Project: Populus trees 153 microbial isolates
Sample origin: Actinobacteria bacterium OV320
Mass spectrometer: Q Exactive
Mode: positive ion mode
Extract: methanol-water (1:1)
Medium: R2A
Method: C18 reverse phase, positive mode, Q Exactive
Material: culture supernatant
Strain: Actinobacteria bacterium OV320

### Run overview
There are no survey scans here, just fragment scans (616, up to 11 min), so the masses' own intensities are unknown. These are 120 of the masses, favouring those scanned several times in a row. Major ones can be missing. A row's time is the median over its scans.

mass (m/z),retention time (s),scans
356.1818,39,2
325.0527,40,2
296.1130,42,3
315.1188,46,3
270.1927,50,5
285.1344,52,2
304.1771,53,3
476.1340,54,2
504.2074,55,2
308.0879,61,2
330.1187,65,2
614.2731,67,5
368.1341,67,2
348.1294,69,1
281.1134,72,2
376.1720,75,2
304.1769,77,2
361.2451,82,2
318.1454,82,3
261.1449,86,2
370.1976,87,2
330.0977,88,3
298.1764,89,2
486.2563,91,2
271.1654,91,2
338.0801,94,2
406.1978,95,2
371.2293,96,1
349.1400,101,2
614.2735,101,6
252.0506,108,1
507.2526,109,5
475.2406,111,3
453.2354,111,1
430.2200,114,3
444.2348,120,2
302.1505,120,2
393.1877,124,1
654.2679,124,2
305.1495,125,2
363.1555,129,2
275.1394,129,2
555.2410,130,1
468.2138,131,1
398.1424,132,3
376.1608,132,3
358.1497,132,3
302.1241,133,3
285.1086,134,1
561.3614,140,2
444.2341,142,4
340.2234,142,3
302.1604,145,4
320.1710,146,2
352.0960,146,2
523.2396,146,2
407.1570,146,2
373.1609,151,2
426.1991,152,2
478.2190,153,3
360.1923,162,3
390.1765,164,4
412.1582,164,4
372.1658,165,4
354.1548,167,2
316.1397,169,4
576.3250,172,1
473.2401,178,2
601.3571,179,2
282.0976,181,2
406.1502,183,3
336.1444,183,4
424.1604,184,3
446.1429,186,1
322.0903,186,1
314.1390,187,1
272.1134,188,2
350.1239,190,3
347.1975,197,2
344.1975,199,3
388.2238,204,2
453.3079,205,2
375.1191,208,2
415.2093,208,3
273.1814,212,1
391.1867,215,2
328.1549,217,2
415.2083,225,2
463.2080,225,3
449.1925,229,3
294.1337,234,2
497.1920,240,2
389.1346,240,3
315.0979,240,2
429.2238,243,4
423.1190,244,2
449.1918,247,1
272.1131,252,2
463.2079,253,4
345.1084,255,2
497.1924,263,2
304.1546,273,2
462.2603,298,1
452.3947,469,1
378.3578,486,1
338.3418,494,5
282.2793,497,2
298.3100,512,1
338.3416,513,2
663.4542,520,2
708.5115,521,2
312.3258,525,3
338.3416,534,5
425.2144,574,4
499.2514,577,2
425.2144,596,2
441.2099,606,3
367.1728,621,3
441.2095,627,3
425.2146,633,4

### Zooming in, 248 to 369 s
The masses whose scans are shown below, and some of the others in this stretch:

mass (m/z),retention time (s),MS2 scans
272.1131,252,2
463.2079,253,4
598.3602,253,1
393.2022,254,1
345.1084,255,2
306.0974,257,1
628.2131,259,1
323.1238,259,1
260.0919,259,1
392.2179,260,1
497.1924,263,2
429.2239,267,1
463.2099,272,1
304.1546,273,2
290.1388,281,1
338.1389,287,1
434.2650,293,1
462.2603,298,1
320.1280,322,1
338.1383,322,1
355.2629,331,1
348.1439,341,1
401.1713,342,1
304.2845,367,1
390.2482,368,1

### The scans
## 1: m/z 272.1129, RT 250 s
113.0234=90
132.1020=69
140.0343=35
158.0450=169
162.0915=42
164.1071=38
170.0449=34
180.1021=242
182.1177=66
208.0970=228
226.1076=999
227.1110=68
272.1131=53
Ion C12H18NO6+, likely [M+H]+ of C12H17NO6; structure open. (p = 0.95). Likely class: Carboxylic acids and derivatives.
Annotated peaks: m/z 113.0234 C5H5O3+ (C7H13NO3 lost) | m/z 132.1020 C6H14NO2+ (C6H4O4 lost) | m/z 158.0450 C6H8NO4+ (C6H10O2 lost) | m/z 162.0915 C10H12NO+ (C2H6O5 lost) | m/z 180.1021 C10H14NO2+ (C2H4O4 lost) | m/z 182.1177 C10H16NO2+ (C2H2O4 lost) | m/z 208.0970 C11H14NO3+ (CH2O2 + H2O lost) | m/z 226.1076 C11H16NO4+ (CH2O2 lost) | m/z 272.1131 precursor

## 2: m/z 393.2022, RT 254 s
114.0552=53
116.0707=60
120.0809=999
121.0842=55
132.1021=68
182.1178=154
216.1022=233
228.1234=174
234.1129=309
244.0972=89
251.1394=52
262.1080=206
Ion C20H29N2O6+, likely [M+H]+ of C20H28N2O6; structure open. (p = 0.96). Likely class: Carboxylic acids and derivatives.
Annotated peaks: m/z 114.0552 C5H8NO2+ | m/z 116.0707 C5H10NO2+ | m/z 120.0809 C8H10N+ | m/z 132.1021 C6H14NO2+ | m/z 182.1178 C10H16NO2+ | m/z 216.1022 C13H14NO2+ (C7H15NO4 lost) | m/z 228.1234 C11H18NO4+ (C9H11NO2 lost) | m/z 234.1129 C13H16NO3+ (C7H13NO3 lost) | m/z 244.0972 C14H14NO3+ (C6H15NO3 lost) | m/z 251.1394 C13H19N2O3+ (C7H10O3 lost) | m/z 262.1080 C14H16NO4+ (C6H13NO2 lost)

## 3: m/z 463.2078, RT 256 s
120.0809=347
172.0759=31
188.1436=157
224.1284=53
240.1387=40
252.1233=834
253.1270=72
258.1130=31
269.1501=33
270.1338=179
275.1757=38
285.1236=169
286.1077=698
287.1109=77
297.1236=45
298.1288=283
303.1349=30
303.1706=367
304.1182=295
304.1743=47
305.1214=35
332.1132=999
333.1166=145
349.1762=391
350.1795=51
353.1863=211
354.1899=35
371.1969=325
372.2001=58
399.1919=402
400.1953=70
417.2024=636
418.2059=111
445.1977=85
Ion C23H31N2O8+, likely [M+H]+ of C23H30N2O8; structure open. (p = 0.95). Likely class: Carboxylic acids and derivatives.
Annotated peaks: m/z 120.0809 C8H10N+ | m/z 188.1436 C13H18N+ | m/z 224.1284 C12H18NO3+ | m/z 252.1233 C13H18NO4+ | m/z 270.1338 C13H20NO5+ (C10H11NO3 lost) | m/z 285.1236 C16H17N2O3+ (C7H14O5 lost) | m/z 286.1077 C16H16NO4+ (C7H15NO4 lost) | m/z 297.1236 C17H17N2O3+ (C6H14O5 lost) | m/z 298.1288 C14H20NO6+ (C9H11NO2 lost) | m/z 303.1706 C17H23N2O3+ (C6H8O5 lost) | m/z 304.1182 C16H18NO5+ (C7H13NO3 lost) | m/z 332.1132 C17H18NO6+ (C6H13NO2 lost) | m/z 349.1762 C18H25N2O5+ (C5H6O3 lost) | m/z 353.1863 C21H25N2O3+ (C2H6O5 lost) | m/z 371.1969 C21H27N2O4+ (C2H4O4 lost) | m/z 399.1919 C22H27N2O5+ (CH2O2 + H2O lost) | m/z 417.2024 C22H29N2O6+ (CH2O2 lost) | m/z 445.1977 C23H29N2O7+ (H2O lost)

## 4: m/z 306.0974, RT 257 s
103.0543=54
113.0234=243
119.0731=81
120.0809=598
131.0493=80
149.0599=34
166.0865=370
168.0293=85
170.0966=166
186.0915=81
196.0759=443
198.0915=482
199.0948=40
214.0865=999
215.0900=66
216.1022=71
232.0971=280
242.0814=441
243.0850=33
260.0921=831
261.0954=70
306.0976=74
Composition C15H16NO6+; not identified further. (p = 1.00). Likely class: Carboxylic acids and derivatives.
Annotated peaks: m/z 103.0543 C8H7+ | m/z 113.0234 C5H5O3+ (C10H11NO3 lost) | m/z 120.0809 C8H10N+ (C7H6O6 lost) | m/z 131.0493 C9H7O+ (C6H9NO5 lost) | m/z 166.0865 C9H12NO2+ (C6H4O4 lost) | m/z 168.0293 C7H6NO4+ (C8H10O2 lost) | m/z 170.0966 C12H12N+ (C3H4O6 lost) | m/z 186.0915 C12H12NO+ (C3H4O5 lost) | m/z 196.0759 C13H10NO+ (C2H6O5 lost) | m/z 198.0915 C13H12NO+ (C2H4O5 lost) | m/z 214.0865 C13H12NO2+ (C2H4O4 lost) | m/z 216.1022 C13H14NO2+ (C2H2O4 lost) | m/z 232.0971 C13H14NO3+ (C2H2O3 lost) | m/z 242.0814 C14H12NO3+ (CH2O2 + H2O lost) | m/z 260.0921 C14H14NO4+ (CH2O2 lost) | m/z 306.0976 precursor

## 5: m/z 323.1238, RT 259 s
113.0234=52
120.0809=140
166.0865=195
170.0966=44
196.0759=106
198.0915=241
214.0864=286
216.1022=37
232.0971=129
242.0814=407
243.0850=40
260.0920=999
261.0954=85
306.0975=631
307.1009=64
Composition C15H19N2O6+; not identified further. (p = 1.00). Likely class: Carboxylic acids and derivatives.
Annotated peaks: m/z 113.0234 C5H5O3+ | m/z 120.0809 C8H10N+ | m/z 166.0865 C9H12NO2+ (C6H7NO4 lost) | m/z 170.0966 C12H12N+ (C3H7NO6 lost) | m/z 196.0759 C13H10NO+ | m/z 198.0915 C13H12NO+ (C2H7NO5 lost) | m/z 214.0864 C13H12NO2+ (C2H7NO4 lost) | m/z 232.0971 C13H14NO3+ (C2H5NO3 lost) | m/z 242.0814 C14H12NO3+ | m/z 260.0920 C14H14NO4+ (CH5NO2 lost) | m/z 306.0975 C15H16NO6+ (NH3 lost)

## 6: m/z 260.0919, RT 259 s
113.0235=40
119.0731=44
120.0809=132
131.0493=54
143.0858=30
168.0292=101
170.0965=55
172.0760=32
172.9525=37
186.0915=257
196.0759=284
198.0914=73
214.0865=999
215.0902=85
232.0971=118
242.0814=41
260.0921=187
Composition C14H14NO4+; not identified further. (p = 1.00). Likely class: Carboxylic acids and derivatives.
Annotated peaks: m/z 113.0235 C5H5O3+ (C9H9NO lost) | m/z 120.0809 C8H10N+ (C6H4O4 lost) | m/z 131.0493 C9H7O+ (C5H7NO3 lost) | m/z 168.0292 C7H6NO4+ (C7H8 lost) | m/z 170.0965 C12H12N+ (C2H2O4 lost) | m/z 186.0915 C12H12NO+ (C2H2O3 lost) | m/z 196.0759 C13H10NO+ (CH2O2 + H2O lost) | m/z 198.0914 C13H12NO+ (CH2O3 lost) | m/z 214.0865 C13H12NO2+ (CH2O2 lost) | m/z 232.0971 C13H14NO3+ (CO lost) | m/z 242.0814 C14H12NO3+ (H2O lost) | m/z 260.0921 precursor

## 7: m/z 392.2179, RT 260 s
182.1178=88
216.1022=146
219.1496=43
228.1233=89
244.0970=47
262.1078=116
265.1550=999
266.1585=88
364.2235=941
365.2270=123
Mass differences fit CO to 364.2235. Ranked ion formulas (unconfirmed): C20H30N3O5+ 0.17.

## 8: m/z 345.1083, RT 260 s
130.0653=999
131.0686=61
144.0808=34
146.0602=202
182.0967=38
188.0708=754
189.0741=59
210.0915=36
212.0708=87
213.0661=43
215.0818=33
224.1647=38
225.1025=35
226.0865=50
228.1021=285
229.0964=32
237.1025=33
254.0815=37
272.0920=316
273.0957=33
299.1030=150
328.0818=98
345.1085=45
Ion C17H17N2O6+, likely [M+H]+ of C17H16N2O6; structure open. (p = 0.99).
Annotated peaks: m/z 130.0653 C9H8N+ | m/z 146.0602 C9H8NO+ (C8H9NO5 lost) | m/z 188.0708 C11H10NO2+ (C6H7NO4 lost) | m/z 212.0708 C13H10NO2+ (C4H7NO4 lost) | m/z 213.0661 C12H9N2O2+ (C5H8O4 lost) | m/z 226.0865 C14H12NO2+ (C3H5NO4 lost) | m/z 228.1021 C14H14NO2+ (C3H3NO4 lost) | m/z 272.0920 C15H14NO4+ (C2H3NO2 lost) | m/z 299.1030 C16H15N2O4+ (CH2O2 lost) | m/z 328.0818 C17H14NO6+ (NH3 lost) | m/z 345.1085 precursor

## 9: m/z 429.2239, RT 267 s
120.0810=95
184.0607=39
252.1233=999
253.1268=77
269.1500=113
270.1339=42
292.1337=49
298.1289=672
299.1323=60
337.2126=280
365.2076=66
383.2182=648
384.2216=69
Ion C20H33N2O8+, likely [M+H]+ of C20H32N2O8; structure open. (p = 0.96). Likely class: Carboxylic acids and derivatives.
Annotated peaks: m/z 120.0810 C8H10N+ | m/z 252.1233 C13H18NO4+ (C7H15NO4 lost) | m/z 269.1500 C13H21N2O4+ (C7H12O4 lost) | m/z 270.1339 C13H20NO5+ (C7H13NO3 lost) | m/z 298.1289 C14H20NO6+ (C6H13NO2 lost) | m/z 337.2126 C18H29N2O4+ (C2H4O4 lost) | m/z 365.2076 C19H29N2O5+ (CH2O2 + H2O lost) | m/z 383.2182 C19H31N2O6+ (CH2O2 lost)

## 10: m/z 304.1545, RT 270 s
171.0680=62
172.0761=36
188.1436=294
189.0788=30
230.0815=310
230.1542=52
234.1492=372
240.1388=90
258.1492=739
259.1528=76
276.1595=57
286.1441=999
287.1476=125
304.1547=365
Ion C17H22NO4+, likely [M+H]+ of C17H21NO4; structure open. (p = 0.81).
Annotated peaks: m/z 188.1436 C13H18N+ (C4H4O4 lost) | m/z 230.0815 C13H12NO3+ (C4H10O lost) | m/z 230.1542 C15H20NO+ (C2H2O3 lost) | m/z 234.1492 C14H20NO2+ (C3H2O2 lost) | m/z 240.1388 C16H18NO+ (CH2O2 + H2O lost) | m/z 258.1492 C16H20NO2+ (CH2O2 lost) | m/z 276.1595 C16H22NO3+ (CO lost) | m/z 286.1441 C17H20NO3+ (H2O lost) | m/z 304.1547 precursor

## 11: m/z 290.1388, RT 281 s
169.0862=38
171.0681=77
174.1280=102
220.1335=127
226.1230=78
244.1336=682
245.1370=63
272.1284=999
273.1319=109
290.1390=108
Ion C16H20NO4+, likely [M+H]+ of C16H19NO4; structure open. (p = 0.88).
Annotated peaks: m/z 174.1280 C12H16N+ (C4H4O4 lost) | m/z 220.1335 C13H18NO2+ (C3H2O2 lost) | m/z 226.1230 C15H16NO+ (CH2O2 + H2O lost) | m/z 244.1336 C15H18NO2+ (CH2O2 lost) | m/z 272.1284 C16H18NO3+ (H2O lost) | m/z 290.1390 precursor

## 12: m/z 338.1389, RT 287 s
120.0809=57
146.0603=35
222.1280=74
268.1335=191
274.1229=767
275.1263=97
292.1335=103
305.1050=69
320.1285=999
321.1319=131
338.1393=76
Composition C20H20NO4+; not identified further. (p = 0.98).
Annotated peaks: m/z 120.0809 C8H10N+ | m/z 222.1280 C16H16N+ (C4H4O4 lost) | m/z 268.1335 C17H18NO2+ (C3H2O2 lost) | m/z 274.1229 C19H16NO+ (CH2O2 + H2O lost) | m/z 292.1335 C19H18NO2+ (CH2O2 lost) | m/z 320.1285 C20H18NO3+ (H2O lost) | m/z 338.1393 precursor

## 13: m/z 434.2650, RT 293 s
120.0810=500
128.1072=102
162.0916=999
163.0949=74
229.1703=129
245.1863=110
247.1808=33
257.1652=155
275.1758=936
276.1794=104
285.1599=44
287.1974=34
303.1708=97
Ion C23H36N3O5+, likely [M+H]+ of C23H35N3O5; structure open. (p = 0.99).
Annotated peaks: m/z 120.0810 C8H10N+ | m/z 128.1072 C7H14NO+ | m/z 162.0916 C10H12NO+ | m/z 229.1703 C15H21N2+ | m/z 245.1863 C12H25N2O3+ (C11H11NO2 lost) | m/z 257.1652 C16H21N2O+ (C7H15NO4 lost) | m/z 275.1758 C16H23N2O2+ (C7H13NO3 lost) | m/z 285.1599 C17H21N2O2+ (C6H15NO3 lost) | m/z 303.1708 C17H23N2O3+ (C6H13NO2 lost)

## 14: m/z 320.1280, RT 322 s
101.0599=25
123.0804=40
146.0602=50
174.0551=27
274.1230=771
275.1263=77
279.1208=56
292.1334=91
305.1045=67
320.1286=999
Ion C20H18NO3+, likely [M+H]+ of C20H17NO3; structure open. (p = 0.71).
Annotated peaks: m/z 123.0804 C8H11O+ (C12H7NO2 lost) | m/z 146.0602 C9H8NO+ (C11H10O2 lost) | m/z 274.1230 C19H16NO+ (CH2O2 lost) | m/z 292.1334 C19H18NO2+ (CO lost) | m/z 320.1286 precursor

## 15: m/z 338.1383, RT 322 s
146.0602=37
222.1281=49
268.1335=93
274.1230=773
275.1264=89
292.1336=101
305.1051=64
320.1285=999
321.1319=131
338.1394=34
Composition C20H20NO4+; not identified further. (p = 0.98).
Annotated peaks: m/z 222.1281 C16H16N+ (C4H4O4 lost) | m/z 268.1335 C17H18NO2+ (C3H2O2 lost) | m/z 274.1230 C19H16NO+ (CH2O2 + H2O lost) | m/z 292.1336 C19H18NO2+ (CH2O2 lost) | m/z 320.1285 C20H18NO3+ (H2O lost) | m/z 338.1394 precursor

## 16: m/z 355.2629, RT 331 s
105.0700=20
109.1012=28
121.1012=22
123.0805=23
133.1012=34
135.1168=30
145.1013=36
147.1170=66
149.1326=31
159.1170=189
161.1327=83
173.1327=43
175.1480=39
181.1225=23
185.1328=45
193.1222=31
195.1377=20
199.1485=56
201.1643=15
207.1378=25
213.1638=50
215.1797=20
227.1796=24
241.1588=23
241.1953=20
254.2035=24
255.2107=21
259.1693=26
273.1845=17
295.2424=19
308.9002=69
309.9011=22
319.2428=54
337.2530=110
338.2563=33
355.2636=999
Composition C24H35O2+; not identified further. (p = 1.00). Likely class: Steroids and steroid derivatives.
Annotated peaks: m/z 105.0700 C8H9+ | m/z 109.1012 C8H13+ | m/z 121.1012 C9H13+ | m/z 123.0805 C8H11O+ | m/z 133.1012 C10H13+ | m/z 135.1168 C10H15+ | m/z 145.1013 C11H13+ | m/z 147.1170 C11H15+ | m/z 149.1326 C11H17+ | m/z 159.1170 C12H15+ (C12H20O2 lost) | m/z 161.1327 C12H17+ (C12H18O2 lost) | m/z 173.1327 C13H17+ (C11H18O2 lost) | m/z 175.1480 C13H19+ (C11H16O2 lost) | m/z 181.1225 C11H17O2+ (C13H18 lost) | m/z 185.1328 C14H17+ (C10H18O2 lost) | m/z 193.1222 C12H17O2+ (C12H18 lost) | m/z 195.1377 C12H19O2+ (C12H16 lost) | m/z 199.1485 C15H19+ (C9H16O2 lost) | m/z 201.1643 C15H21+ (C9H14O2 lost) | m/z 207.1378 C13H19O2+ (C11H16 lost) | m/z 213.1638 C16H21+ (C8H14O2 lost) | m/z 215.1797 C16H23+ (C8H12O2 lost) | m/z 227.1796 C17H23+ (C7H12O2 lost) | m/z 241.1588 C17H21O+ (C7H14O lost) | m/z 241.1953 C18H25+ (C6H10O2 lost) | m/z 254.2035 C19H26+• | m/z 255.2107 C19H27+ (C5H8O2 lost) | m/z 259.1693 C17H23O2+ (C7H12 lost) | m/z 273.1845 C18H25O2+ (C6H10 lost) | m/z 295.2424 C22H31+ (C2H4O2 lost) | m/z 319.2428 C24H31+ (2 H2O lost) | m/z 337.2530 C24H33O+ (H2O lost) | m/z 355.2636 precursor

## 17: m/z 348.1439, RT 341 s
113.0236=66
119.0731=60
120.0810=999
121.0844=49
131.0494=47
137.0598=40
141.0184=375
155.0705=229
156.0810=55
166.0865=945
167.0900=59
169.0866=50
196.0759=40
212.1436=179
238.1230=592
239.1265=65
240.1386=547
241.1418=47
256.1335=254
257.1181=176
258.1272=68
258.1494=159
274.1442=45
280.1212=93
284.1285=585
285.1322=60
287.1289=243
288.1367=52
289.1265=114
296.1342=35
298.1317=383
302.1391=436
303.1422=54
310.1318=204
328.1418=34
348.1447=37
Ion C18H22NO6+, likely [M+H]+ of C18H21NO6; structure open. (p = 0.97). Likely class: Carboxylic acids and derivatives.
Annotated peaks: m/z 113.0236 C5H5O3+ | m/z 120.0810 C8H10N+ | m/z 131.0494 C9H7O+ | m/z 141.0184 C6H5O4+ | m/z 155.0705 C8H11O3+ (C10H11NO3 lost) | m/z 156.0810 C11H10N+ (C7H12O6 lost) | m/z 166.0865 C9H12NO2+ (C9H10O4 lost) | m/z 169.0866 C9H13O3+ (C9H9NO3 lost) | m/z 212.1436 C15H18N+ (C3H4O6 lost) | m/z 238.1230 C16H16NO+ (C2H6O5 lost) | m/z 240.1386 C16H18NO+ (C2H4O5 lost) | m/z 256.1335 C16H18NO2+ (C2H4O4 lost) | m/z 257.1181 C16H17O3+ (C2H5NO3 lost) | m/z 258.1494 C16H20NO2+ (C2H2O4 lost) | m/z 274.1442 C16H20NO3+ (C2H2O3 lost) | m/z 284.1285 C17H18NO3+ (CH2O2 + H2O lost) | m/z 287.1289 C17H19O4+ (CH3NO2 lost) | m/z 302.1391 C17H20NO4+ (CH2O2 lost) | m/z 348.1447 precursor

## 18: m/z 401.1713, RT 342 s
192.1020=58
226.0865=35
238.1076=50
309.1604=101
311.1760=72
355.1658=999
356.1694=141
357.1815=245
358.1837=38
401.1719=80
Ion C21H25N2O6+, likely [M+H]+ of C21H24N2O6; structure open. (p = 0.98).
Annotated peaks: m/z 192.1020 C11H14NO2+ | m/z 238.1076 C12H16NO4+ (C9H9NO2 lost) | m/z 309.1604 C19H21N2O2+ (C2H4O4 lost) | m/z 311.1760 C19H23N2O2+ (C2H2O4 lost) | m/z 355.1658 C20H23N2O4+ (CH2O2 lost) | m/z 357.1815 C20H25N2O4+ (CO2 lost) | m/z 401.1719 precursor
Ranked candidates for C21H24N2O6 [M+H]+: CC(C)CC(NC1=CC(=O)C(NC(Cc2ccccc2)C(=O)O)=CC1=O)C(=O)O (in silico), p=0.11 | CC(C)CC(NC1=CC(=O)C(=O)C=C1NC(Cc1ccccc1)C(=O)O)C(=O)O (in silico), p=0.08 | none of these, p=0.81

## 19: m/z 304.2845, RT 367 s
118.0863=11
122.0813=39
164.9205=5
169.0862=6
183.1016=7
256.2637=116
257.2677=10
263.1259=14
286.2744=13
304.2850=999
[M+H]+ of C17H37NO3; a weak lead is N,N-bis(2-hydroxyethyl)tridecan-1-amine oxide, CCCCCCCCCCCCC[N+]([O-])(CCO)CCO or something close to it. (p = 0.68).
Annotated peaks: m/z 118.0863 C5H12NO2+ (C12H26O lost) | m/z 122.0813 C4H12NO3+ (C13H26 lost) | m/z 256.2637 C16H34NO+ (CH4O2 lost) | m/z 286.2744 C17H36NO2+ (H2O lost) | m/z 304.2850 precursor

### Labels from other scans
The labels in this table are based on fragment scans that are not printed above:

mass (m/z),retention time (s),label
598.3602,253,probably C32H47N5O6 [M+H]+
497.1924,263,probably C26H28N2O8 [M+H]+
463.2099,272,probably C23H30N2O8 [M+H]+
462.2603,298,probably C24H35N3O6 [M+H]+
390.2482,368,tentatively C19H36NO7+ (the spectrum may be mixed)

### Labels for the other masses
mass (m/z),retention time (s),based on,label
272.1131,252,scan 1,probably C12H17NO6 [M+H]+
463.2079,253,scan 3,probably C23H30N2O8 [M+H]+
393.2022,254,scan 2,probably C20H28N2O6 [M+H]+
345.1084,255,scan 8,probably C17H16N2O6 [M+H]+
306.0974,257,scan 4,C15H16NO6+
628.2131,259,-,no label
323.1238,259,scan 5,C15H19N2O6+
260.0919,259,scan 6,C14H14NO4+
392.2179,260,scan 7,no label
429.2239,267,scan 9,probably C20H32N2O8 [M+H]+
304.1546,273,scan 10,probably C17H21NO4 [M+H]+
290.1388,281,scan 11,probably C16H19NO4 [M+H]+
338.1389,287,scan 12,C20H20NO4+
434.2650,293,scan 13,probably C23H35N3O5 [M+H]+
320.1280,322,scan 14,probably C20H17NO3 [M+H]+
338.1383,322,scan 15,C20H20NO4+
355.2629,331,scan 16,C24H35O2+
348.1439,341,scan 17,probably C18H21NO6 [M+H]+
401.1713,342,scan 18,probably C21H24N2O6 [M+H]+
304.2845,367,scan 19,"tentatively N,N-bis(2-hydroxyethyl)tridecan-1-amine oxide or an isomer, C17H37NO3 [M+H]+, usually a lab contaminant"